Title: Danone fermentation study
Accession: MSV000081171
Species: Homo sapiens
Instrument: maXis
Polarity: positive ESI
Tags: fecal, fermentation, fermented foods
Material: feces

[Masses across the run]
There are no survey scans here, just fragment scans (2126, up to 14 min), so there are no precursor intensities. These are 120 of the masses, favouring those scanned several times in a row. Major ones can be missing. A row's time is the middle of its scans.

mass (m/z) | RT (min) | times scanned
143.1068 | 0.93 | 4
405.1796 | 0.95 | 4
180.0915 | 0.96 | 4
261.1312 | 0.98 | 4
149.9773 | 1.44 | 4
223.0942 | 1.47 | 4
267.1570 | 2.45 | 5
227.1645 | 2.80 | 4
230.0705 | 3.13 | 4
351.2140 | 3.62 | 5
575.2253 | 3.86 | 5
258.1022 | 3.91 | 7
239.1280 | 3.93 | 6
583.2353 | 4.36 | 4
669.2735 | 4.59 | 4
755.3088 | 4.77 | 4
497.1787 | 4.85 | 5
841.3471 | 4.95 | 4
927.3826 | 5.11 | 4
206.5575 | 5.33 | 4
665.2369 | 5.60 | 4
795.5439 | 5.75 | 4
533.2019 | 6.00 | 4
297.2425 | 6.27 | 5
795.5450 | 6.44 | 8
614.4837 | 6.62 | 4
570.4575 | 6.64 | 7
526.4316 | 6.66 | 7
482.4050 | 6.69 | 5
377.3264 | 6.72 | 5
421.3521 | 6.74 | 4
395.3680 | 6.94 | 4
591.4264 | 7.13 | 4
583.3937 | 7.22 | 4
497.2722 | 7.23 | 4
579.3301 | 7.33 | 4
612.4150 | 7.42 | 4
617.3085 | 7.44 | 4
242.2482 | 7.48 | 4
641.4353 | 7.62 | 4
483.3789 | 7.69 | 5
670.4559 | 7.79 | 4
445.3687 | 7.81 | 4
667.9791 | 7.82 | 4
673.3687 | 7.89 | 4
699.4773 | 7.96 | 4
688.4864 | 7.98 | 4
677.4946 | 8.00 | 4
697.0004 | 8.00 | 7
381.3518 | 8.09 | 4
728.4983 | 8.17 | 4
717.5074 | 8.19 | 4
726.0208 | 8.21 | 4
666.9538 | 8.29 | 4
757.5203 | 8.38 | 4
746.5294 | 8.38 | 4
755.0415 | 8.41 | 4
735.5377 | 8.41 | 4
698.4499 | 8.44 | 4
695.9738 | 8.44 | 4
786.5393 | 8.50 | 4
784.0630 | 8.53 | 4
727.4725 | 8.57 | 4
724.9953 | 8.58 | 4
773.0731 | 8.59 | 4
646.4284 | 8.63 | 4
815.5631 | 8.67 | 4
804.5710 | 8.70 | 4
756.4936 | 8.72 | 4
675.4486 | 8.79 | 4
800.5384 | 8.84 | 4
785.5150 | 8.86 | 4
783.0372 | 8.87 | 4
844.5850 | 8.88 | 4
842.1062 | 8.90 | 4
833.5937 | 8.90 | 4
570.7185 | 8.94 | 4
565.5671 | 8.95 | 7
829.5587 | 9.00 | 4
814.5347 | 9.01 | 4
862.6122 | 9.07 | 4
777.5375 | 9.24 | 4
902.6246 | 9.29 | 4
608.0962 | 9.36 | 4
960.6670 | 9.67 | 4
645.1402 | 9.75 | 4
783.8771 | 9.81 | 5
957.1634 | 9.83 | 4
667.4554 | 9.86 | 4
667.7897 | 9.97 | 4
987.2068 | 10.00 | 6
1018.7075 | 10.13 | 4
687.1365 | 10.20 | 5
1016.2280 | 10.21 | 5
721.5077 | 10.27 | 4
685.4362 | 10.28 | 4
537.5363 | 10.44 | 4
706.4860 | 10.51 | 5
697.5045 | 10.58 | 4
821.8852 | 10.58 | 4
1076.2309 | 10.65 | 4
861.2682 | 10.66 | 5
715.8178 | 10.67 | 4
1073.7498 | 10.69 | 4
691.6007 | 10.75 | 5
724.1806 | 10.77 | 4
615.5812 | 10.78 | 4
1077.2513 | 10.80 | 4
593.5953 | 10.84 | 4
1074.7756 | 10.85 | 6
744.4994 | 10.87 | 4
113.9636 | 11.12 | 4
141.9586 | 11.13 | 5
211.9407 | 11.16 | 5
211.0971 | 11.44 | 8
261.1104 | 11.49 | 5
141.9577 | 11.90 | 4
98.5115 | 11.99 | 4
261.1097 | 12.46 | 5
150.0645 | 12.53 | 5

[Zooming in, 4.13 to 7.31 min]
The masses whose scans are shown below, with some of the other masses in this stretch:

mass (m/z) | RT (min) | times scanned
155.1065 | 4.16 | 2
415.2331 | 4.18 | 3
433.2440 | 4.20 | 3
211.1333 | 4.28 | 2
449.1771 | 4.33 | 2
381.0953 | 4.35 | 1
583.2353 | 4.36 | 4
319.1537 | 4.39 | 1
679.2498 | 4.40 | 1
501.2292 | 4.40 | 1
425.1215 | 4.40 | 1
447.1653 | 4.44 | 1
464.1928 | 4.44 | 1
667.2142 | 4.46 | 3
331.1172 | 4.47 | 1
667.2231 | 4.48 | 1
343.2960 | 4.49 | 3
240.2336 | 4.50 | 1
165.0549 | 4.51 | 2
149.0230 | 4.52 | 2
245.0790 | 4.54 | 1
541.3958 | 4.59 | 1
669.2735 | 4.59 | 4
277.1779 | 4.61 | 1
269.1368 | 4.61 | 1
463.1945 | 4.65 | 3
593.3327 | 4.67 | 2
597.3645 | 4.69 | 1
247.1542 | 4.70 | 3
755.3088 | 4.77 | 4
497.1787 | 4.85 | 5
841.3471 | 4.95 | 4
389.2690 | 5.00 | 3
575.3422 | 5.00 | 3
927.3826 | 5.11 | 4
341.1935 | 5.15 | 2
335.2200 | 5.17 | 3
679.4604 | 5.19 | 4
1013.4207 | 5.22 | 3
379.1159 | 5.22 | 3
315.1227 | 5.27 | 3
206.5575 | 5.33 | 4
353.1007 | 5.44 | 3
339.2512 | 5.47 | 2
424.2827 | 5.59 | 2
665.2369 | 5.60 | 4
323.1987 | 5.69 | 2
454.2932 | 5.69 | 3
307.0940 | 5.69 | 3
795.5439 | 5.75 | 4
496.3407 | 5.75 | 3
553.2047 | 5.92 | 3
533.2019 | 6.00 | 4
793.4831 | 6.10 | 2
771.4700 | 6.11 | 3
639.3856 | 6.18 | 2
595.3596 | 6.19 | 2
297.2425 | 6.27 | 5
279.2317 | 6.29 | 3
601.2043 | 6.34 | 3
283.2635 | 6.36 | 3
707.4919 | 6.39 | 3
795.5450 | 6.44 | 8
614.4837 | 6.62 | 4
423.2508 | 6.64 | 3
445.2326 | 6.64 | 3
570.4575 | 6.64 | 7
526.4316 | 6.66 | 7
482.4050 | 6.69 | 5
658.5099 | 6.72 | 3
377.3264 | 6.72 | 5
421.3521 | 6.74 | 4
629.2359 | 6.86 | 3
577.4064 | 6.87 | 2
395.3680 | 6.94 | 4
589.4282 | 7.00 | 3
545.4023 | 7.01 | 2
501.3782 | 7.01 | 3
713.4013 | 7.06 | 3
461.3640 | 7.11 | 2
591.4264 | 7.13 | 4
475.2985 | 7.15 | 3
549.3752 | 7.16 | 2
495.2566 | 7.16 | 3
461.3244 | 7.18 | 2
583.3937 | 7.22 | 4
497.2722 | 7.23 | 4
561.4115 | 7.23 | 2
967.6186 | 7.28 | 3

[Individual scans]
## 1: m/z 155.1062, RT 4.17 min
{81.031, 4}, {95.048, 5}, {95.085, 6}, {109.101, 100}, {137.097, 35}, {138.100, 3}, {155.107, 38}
Ion C9H15O2+, likely [M+H]+ of C9H14O2; structure open.
Ranked candidates for C9H14O2 [M+H]+: 0.43 2-nonen-4-olide, CCCCCC1C=CC(=O)O1; 0.05 2-butan-2-yl-2,3-dihydropyran-6-one, CCC(C)C1CC=CC(=O)O1; 0.03 2-butyl-3-methyl-2H-furan-5-one, CCCCC1OC(=O)C=C1C; 0.49 something else
Assigned peaks: 95.085 C7H11+ (loss of C2H4O2); 109.101 C8H13+ (loss of CH2O2); 137.097 C9H13O+ (loss of H2O); 155.107 C9H15O2+ (precursor)

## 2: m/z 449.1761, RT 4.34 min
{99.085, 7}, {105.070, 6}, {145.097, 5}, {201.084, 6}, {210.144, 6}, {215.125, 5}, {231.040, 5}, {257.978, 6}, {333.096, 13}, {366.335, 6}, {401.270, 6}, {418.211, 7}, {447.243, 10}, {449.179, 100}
Tentative composition C21H30NaO9+. This scan alone may not settle the call.

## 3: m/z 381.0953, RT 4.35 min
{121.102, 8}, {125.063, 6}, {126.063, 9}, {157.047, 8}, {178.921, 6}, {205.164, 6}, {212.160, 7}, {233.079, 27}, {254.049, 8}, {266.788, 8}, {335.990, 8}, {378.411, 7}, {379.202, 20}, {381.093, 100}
Tentative composition C19H18NaO7+. This scan alone may not settle the call.

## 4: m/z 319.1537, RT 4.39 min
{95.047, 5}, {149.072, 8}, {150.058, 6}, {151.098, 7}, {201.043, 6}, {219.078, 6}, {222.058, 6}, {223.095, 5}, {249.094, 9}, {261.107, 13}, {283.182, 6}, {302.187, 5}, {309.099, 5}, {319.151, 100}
Tentative composition C18H23O5+. This scan alone may not settle the call.

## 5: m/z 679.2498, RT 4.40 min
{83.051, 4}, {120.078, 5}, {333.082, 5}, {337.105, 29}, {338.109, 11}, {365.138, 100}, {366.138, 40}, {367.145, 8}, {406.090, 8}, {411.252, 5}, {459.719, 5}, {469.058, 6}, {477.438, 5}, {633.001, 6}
Ranked ion formulas (unconfirmed): C35H39N2O12+, score 0.09.

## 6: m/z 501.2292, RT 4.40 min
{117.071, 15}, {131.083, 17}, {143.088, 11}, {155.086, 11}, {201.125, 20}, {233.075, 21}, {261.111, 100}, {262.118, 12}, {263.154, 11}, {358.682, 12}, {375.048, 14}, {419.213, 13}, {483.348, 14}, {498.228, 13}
Fragments with one fitting formula: 155.086 C12H11+, 117.071 C9H9+.

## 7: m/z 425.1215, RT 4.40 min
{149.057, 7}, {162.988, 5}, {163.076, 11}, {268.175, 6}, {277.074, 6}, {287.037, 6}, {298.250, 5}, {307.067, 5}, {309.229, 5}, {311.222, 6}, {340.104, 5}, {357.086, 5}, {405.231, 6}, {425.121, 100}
Tentative composition C21H22NaO8+. This scan alone may not settle the call.

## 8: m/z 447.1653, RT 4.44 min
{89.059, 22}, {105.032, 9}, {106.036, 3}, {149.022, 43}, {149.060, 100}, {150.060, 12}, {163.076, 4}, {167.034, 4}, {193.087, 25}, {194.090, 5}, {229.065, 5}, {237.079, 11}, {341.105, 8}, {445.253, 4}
Tentative composition C23H27O9+. This scan alone may not settle the call.
Ranked candidates for C23H26O9 [M+H]+: 0.09 O=C(OCCOCCOCCOCCOC(=O)c1ccccc1C(=O)O)c1ccccc1 (in silico); 0.05 O=C(OCCOCCOC(=O)c1ccccc1C(=O)OCCOCCO)c1ccccc1 (in silico); 0.86 something else
Assigned peaks: 89.059 C4H9O2+; 105.032 C7H5O+; 149.060 C9H9O2+; 229.065 C17H9O+

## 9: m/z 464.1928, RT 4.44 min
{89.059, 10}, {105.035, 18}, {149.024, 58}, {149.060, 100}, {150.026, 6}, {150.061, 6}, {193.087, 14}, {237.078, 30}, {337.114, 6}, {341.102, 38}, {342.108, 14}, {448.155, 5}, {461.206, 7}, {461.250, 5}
Ion formula C23H30NO9+; adduct and structure open. This scan alone may not settle the call.
Assigned peaks: 89.059 C4H9O2+; 149.060 C9H9O2+; 193.087 C11H13O3+; 237.078 C15H11NO2+•

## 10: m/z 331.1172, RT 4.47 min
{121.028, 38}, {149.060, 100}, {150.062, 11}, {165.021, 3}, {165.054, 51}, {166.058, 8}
Ion C18H19O6+, likely [M+H]+ of C18H18O6; structure open. This scan alone may not settle the call.
Assigned peaks: 121.028 C7H5O2+; 149.060 C9H9O2+ (loss of C9H10O4); 165.054 C9H9O3+ (loss of C9H10O3)

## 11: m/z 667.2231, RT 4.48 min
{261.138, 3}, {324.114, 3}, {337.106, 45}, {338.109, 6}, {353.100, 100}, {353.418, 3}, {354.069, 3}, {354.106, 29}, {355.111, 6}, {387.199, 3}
Tentative composition C31H39O16+. This scan alone may not settle the call.
Assigned peaks: 337.106 C20H17O5+; 353.100 C20H17O6+

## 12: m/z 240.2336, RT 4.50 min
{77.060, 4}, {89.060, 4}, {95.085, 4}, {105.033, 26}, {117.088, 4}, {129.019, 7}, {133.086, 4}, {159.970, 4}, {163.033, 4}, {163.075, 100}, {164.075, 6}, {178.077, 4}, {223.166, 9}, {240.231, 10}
Tentative composition C15H30NO+. May be an in-source fragment. Some main peaks are unassigned, so the spectrum may be mixed.

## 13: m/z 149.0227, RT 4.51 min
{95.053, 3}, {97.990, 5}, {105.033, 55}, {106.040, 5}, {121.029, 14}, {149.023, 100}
Ion formula C8H5O3+; adduct and structure open.
Assigned peaks: 105.033 C7H5O+ (loss of CO2); 121.029 C7H5O2+ (loss of CO); 149.023 C8H5O3+ (precursor)

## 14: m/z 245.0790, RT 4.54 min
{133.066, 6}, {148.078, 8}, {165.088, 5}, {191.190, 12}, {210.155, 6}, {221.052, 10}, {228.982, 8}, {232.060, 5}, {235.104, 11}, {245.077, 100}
Tentative composition C12H14NaO4+. This scan alone may not settle the call.

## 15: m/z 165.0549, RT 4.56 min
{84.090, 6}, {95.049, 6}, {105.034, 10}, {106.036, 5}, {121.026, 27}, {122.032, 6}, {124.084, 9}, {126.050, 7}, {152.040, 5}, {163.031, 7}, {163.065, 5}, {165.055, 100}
Ion formula C9H9O3+; adduct and structure open. This scan alone may not settle the call.

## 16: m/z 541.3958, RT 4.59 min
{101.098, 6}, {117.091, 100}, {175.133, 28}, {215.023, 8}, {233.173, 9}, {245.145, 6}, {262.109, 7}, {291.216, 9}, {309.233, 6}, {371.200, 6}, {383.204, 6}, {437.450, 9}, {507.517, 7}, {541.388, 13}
[M+H]+ of C27H56O10, probably PPG (9), CC(O)COC(C)COC(C)COC(C)COC(C)COC(C)COC(C)COC(C)COC(C)CO. Class: Organooxygen compounds.
Ranked candidates for C27H56O10 [M+H]+: 0.83 PPG (9), CC(O)COC(C)COC(C)COC(C)COC(C)COC(C)COC(C)COC(C)COC(C)CO; 0.17 something else
Assigned peaks: 117.091 C6H13O2+; 175.133 C9H19O3+; 233.173 C12H25O4+; 291.216 C15H31O5+; 541.388 C27H57O10+ (precursor)

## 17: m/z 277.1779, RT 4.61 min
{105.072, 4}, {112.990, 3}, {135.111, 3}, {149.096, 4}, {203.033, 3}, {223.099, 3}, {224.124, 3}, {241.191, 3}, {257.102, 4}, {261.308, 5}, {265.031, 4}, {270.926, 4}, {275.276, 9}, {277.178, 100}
Tentative composition C15H26NaO3+. This scan alone may not settle the call.

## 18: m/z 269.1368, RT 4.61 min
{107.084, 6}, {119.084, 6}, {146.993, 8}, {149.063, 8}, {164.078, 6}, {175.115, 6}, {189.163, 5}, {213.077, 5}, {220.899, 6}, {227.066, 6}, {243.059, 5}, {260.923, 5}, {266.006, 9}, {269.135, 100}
Tentative composition C12H22NaO5+. Another ion of the same compound would help confirm this.

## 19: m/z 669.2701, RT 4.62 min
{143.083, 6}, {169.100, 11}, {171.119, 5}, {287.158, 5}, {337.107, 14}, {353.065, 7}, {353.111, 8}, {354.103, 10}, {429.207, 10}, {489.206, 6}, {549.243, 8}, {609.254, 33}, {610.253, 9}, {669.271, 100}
Tentative composition C30H46NaO15+. This scan alone may not settle the call.

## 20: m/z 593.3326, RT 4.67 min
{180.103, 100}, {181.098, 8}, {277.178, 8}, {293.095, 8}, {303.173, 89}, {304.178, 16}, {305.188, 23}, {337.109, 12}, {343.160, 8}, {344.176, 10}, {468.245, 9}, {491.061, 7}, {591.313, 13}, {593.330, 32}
Ion C33H45N4O6+, likely [M+H]+ of C33H44N4O6; structure open. Class: Tetrapyrroles and derivatives.
Ranked candidates for C33H44N4O6 [M+H]+: 0.49 Urobilinogen, CCC1=C(C)C(Cc2[nH]c(Cc3[nH]c(CC4NC(=O)C(C)=C4CC)c(C)c3CCC(=O)O)c(CCC(=O)O)c2C)NC1=O; 0.05 CCC1=C(C)C(Cc2[nH]c(Cc3[nH]c(CC4NC(=O)C(CC)=C4C)c(C)c3CCC(=O)O)c(CCC(=O)O)c2C)NC1=O; 0.03 CCC1=C(C)C(Cc2[nH]c(Cc3[nH]c(C=C4NC(=O)C(C)C4CC)c(C)c3CCC(=O)O)c(CCC(=O)O)c2C)NC1=O; 0.03 CC=C1C(=O)NC(Cc2[nH]c(Cc3[nH]c(C=C4NC(=O)C(C)C4CC)c(C)c3CCC(=O)O)c(CCC(=O)O)c2C)C1C; 0.40 something else
Assigned peaks: 180.103 C10H14NO2+; 293.095 C22H13O+; 303.173 C22H23O+; 343.160 C14H23N4O6+; 344.176 C22H22N3O+; 593.330 C33H45N4O6+ (precursor)

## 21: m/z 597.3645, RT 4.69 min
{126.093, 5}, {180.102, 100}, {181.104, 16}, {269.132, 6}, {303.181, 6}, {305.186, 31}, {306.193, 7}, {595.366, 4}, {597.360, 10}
[M+H]+ of C33H48N4O6; best candidate, uncertain: Stercobilinogen, CCC1C(=O)NC(Cc2[nH]c(Cc3[nH]c(CC4NC(=O)C(C)C4CC)c(C)c3CCC(=O)O)c(CCC(=O)O)c2C)C1C. Class: Tetrapyrroles and derivatives.
Ranked candidates for C33H48N4O6 [M+H]+: 0.69 Stercobilinogen, CCC1C(=O)NC(Cc2[nH]c(Cc3[nH]c(CC4NC(=O)C(C)C4CC)c(C)c3CCC(=O)O)c(CCC(=O)O)c2C)C1C; 0.31 something else
Assigned peaks: 180.102 C10H14NO2+; 269.132 C21H17+; 305.186 C17H25N2O3+; 597.360 C33H49N4O6+ (precursor)

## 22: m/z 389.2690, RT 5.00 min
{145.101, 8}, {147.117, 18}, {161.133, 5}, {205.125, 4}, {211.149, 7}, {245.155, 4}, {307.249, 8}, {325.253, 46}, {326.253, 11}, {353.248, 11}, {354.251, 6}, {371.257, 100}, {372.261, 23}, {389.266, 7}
Ion formula C24H37O4+; adduct and structure open. Class: Steroids and steroid derivatives.
Assigned peaks: 145.101 C11H13+; 147.117 C11H15+; 161.133 C12H17+; 211.149 C16H19+ (loss of C8H18O4); 325.253 C23H33O+ (loss of CH2O2 + H2O); 353.248 C24H33O2+ (loss of 2 H2O); 371.257 C24H35O3+ (loss of H2O); 389.266 C24H37O4+ (precursor)

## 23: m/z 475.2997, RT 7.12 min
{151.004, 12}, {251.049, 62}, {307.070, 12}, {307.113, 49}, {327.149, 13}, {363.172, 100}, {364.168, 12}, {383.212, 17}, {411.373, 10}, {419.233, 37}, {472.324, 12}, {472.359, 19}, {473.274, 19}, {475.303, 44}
Tentative composition C28H44O4P+. This scan alone may not settle the call.

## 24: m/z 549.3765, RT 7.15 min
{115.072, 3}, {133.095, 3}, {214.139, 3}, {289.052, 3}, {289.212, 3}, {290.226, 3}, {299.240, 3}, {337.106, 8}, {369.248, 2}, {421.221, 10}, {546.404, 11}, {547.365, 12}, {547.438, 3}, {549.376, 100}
Tentative composition C32H53O7+. This scan alone may not settle the call.

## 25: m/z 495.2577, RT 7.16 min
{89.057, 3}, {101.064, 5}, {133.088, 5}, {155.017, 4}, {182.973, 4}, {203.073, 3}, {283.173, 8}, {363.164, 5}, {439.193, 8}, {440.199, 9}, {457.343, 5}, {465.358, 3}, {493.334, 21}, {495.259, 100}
Losses from the precursor: C4H8 to 439.193.

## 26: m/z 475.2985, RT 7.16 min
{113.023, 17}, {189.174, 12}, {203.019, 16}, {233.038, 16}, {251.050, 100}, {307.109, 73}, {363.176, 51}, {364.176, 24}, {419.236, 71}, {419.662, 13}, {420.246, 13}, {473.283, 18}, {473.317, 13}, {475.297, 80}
Tentative composition C28H44O4P+.

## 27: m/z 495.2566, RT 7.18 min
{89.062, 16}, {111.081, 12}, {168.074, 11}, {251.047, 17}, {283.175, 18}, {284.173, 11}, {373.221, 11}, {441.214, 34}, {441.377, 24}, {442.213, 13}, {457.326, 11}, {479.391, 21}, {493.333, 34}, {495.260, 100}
Fragments with one fitting formula: 111.081 C7H11O+.

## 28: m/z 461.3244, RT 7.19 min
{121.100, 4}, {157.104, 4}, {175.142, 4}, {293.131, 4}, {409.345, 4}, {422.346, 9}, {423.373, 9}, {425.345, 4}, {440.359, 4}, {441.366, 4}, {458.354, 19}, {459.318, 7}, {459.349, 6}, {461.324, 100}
Tentative composition C28H45O5+. This scan alone may not settle the call.

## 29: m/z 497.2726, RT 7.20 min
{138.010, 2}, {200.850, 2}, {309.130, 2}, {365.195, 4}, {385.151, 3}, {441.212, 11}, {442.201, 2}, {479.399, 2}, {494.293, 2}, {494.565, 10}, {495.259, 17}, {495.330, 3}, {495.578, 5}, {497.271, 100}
Tentative composition C28H42NaO4S+. This scan alone may not settle the call.

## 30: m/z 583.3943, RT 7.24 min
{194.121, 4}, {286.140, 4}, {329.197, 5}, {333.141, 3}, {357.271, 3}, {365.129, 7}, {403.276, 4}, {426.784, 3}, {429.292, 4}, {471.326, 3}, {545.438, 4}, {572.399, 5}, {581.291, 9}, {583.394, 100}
Tentative composition C34H56NaO6+. Another ion of the same compound would help confirm this.

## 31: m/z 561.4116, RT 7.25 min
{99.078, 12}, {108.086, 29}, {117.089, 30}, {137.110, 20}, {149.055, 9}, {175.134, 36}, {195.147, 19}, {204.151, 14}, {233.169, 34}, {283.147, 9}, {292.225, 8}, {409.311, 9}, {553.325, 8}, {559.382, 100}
Tentative composition C34H57O6+. This scan alone may not settle the call. Some main peaks are unassigned, so the spectrum may be mixed.

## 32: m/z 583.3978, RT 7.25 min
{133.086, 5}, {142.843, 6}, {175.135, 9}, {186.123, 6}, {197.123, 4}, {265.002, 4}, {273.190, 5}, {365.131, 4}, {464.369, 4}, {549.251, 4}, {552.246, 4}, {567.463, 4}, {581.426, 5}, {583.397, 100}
Tentative composition C34H56NaO6+. Another ion of the same compound would help confirm this.

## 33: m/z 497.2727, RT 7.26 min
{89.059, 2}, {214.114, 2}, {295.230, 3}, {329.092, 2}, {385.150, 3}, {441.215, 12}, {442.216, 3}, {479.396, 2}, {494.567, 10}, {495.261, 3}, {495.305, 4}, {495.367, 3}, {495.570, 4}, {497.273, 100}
Fragments with one fitting formula: 89.059 C4H9O2+. Often a marker: 89.059 (polyethylene glycol unit); isomers are possible.

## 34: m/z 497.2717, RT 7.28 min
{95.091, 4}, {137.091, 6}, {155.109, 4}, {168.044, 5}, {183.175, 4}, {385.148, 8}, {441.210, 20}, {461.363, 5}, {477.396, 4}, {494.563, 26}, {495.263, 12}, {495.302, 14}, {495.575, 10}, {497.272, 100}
Tentative composition C28H42NaO4S+. This scan alone may not settle the call.

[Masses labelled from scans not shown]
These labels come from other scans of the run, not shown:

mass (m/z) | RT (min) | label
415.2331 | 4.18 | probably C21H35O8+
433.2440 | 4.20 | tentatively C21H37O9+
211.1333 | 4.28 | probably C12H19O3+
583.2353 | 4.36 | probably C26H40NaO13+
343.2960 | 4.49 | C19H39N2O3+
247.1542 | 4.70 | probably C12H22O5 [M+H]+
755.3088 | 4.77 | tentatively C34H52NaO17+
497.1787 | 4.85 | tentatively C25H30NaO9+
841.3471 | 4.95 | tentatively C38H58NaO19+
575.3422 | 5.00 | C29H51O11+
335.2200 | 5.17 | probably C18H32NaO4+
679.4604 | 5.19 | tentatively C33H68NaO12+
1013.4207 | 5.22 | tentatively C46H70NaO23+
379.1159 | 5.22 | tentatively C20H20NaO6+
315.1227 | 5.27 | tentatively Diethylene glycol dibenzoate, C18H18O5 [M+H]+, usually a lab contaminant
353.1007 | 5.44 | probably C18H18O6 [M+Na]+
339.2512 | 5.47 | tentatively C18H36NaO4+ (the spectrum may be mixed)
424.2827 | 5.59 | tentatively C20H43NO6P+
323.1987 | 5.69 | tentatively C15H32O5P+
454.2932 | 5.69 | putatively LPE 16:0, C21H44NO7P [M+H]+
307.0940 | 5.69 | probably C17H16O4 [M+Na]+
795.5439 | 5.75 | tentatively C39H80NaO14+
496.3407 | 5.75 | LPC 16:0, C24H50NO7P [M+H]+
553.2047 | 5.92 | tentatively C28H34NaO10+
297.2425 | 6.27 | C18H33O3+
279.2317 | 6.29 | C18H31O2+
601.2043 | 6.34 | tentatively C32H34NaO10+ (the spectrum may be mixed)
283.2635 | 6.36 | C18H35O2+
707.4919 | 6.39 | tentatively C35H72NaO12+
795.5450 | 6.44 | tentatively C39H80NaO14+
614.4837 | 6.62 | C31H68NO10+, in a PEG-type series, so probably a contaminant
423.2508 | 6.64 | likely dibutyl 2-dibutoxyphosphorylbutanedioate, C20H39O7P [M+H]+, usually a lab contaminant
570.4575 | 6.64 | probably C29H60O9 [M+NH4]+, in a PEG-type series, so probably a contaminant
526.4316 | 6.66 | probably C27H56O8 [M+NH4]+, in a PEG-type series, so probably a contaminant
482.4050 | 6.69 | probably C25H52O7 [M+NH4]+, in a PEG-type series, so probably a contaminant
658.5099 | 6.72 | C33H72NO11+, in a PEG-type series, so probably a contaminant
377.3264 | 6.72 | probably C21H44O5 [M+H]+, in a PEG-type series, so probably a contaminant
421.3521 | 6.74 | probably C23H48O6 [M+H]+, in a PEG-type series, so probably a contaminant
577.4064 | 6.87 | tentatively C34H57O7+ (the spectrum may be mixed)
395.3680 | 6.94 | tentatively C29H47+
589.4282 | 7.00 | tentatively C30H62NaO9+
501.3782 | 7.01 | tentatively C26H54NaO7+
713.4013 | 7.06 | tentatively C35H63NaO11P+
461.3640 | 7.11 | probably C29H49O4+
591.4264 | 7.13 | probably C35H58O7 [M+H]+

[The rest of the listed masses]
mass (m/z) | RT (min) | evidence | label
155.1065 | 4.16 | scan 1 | probably C9H14O2 [M+H]+
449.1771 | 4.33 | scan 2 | tentatively C21H30NaO9+
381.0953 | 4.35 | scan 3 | tentatively C19H18NaO7+
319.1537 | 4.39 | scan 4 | tentatively C18H23O5+
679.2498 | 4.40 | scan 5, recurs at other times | unassigned (perhaps background, or a peak's tail)
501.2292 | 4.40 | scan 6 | unassigned
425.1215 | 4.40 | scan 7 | tentatively C21H22NaO8+
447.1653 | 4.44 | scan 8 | tentatively C23H27O9+
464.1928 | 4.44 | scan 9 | probably C23H30NO9+
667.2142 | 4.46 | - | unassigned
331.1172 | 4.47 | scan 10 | probably C18H18O6 [M+H]+
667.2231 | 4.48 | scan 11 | tentatively C31H39O16+
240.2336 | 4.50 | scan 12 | tentatively C15H30NO+ (the spectrum may be mixed)
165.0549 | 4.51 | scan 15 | probably C9H9O3+
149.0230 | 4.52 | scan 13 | C8H5O3+
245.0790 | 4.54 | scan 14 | tentatively C12H14NaO4+
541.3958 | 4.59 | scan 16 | likely PPG (9), C27H56O10 [M+H]+, usually a lab contaminant
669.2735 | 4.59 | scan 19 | tentatively C30H46NaO15+
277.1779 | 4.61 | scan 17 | tentatively C15H26NaO3+
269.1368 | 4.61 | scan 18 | tentatively C12H22NaO5+
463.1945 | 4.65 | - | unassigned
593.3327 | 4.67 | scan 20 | probably C33H44N4O6 [M+H]+
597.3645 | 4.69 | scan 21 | tentatively Stercobilinogen, C33H48N4O6 [M+H]+
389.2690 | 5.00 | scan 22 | C24H37O4+
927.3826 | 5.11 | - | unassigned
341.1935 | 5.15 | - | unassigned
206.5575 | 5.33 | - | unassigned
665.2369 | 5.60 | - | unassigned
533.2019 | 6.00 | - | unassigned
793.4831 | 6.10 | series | probably an ethoxylated polymer, in a series 44.026 Da apart in neutral mass
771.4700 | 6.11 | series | probably an ethoxylated polymer, in a series 44.026 Da apart in neutral mass
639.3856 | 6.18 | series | probably an ethoxylated polymer, in a series 44.026 Da apart in neutral mass
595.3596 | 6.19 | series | probably an ethoxylated polymer, in a series 44.026 Da apart in neutral mass
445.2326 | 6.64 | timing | probably [M+Na]+ of the molecule that gives 423.2508 (likely dibutyl 2-dibutoxyphosphorylbutanedioate), usually a lab contaminant
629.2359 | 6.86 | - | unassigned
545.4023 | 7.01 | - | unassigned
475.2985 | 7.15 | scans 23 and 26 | tentatively C28H44O4P+
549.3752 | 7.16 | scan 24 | tentatively C32H53O7+
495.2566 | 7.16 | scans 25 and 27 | unassigned
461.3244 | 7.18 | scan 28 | tentatively C28H45O5+
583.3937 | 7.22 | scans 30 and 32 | tentatively C34H56NaO6+
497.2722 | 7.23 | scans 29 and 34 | tentatively C28H42NaO4S+
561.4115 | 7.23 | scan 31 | tentatively C34H57O6+ (the spectrum may be mixed)
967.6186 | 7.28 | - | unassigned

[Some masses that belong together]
- At 6.64 min, 2 masses probably come from one molecule, likely dibutyl 2-dibutoxyphosphorylbutanedioate (C20H39O7P), usually a lab contaminant: 423.2508 [M+H]+ and 445.2326 [M+Na]+.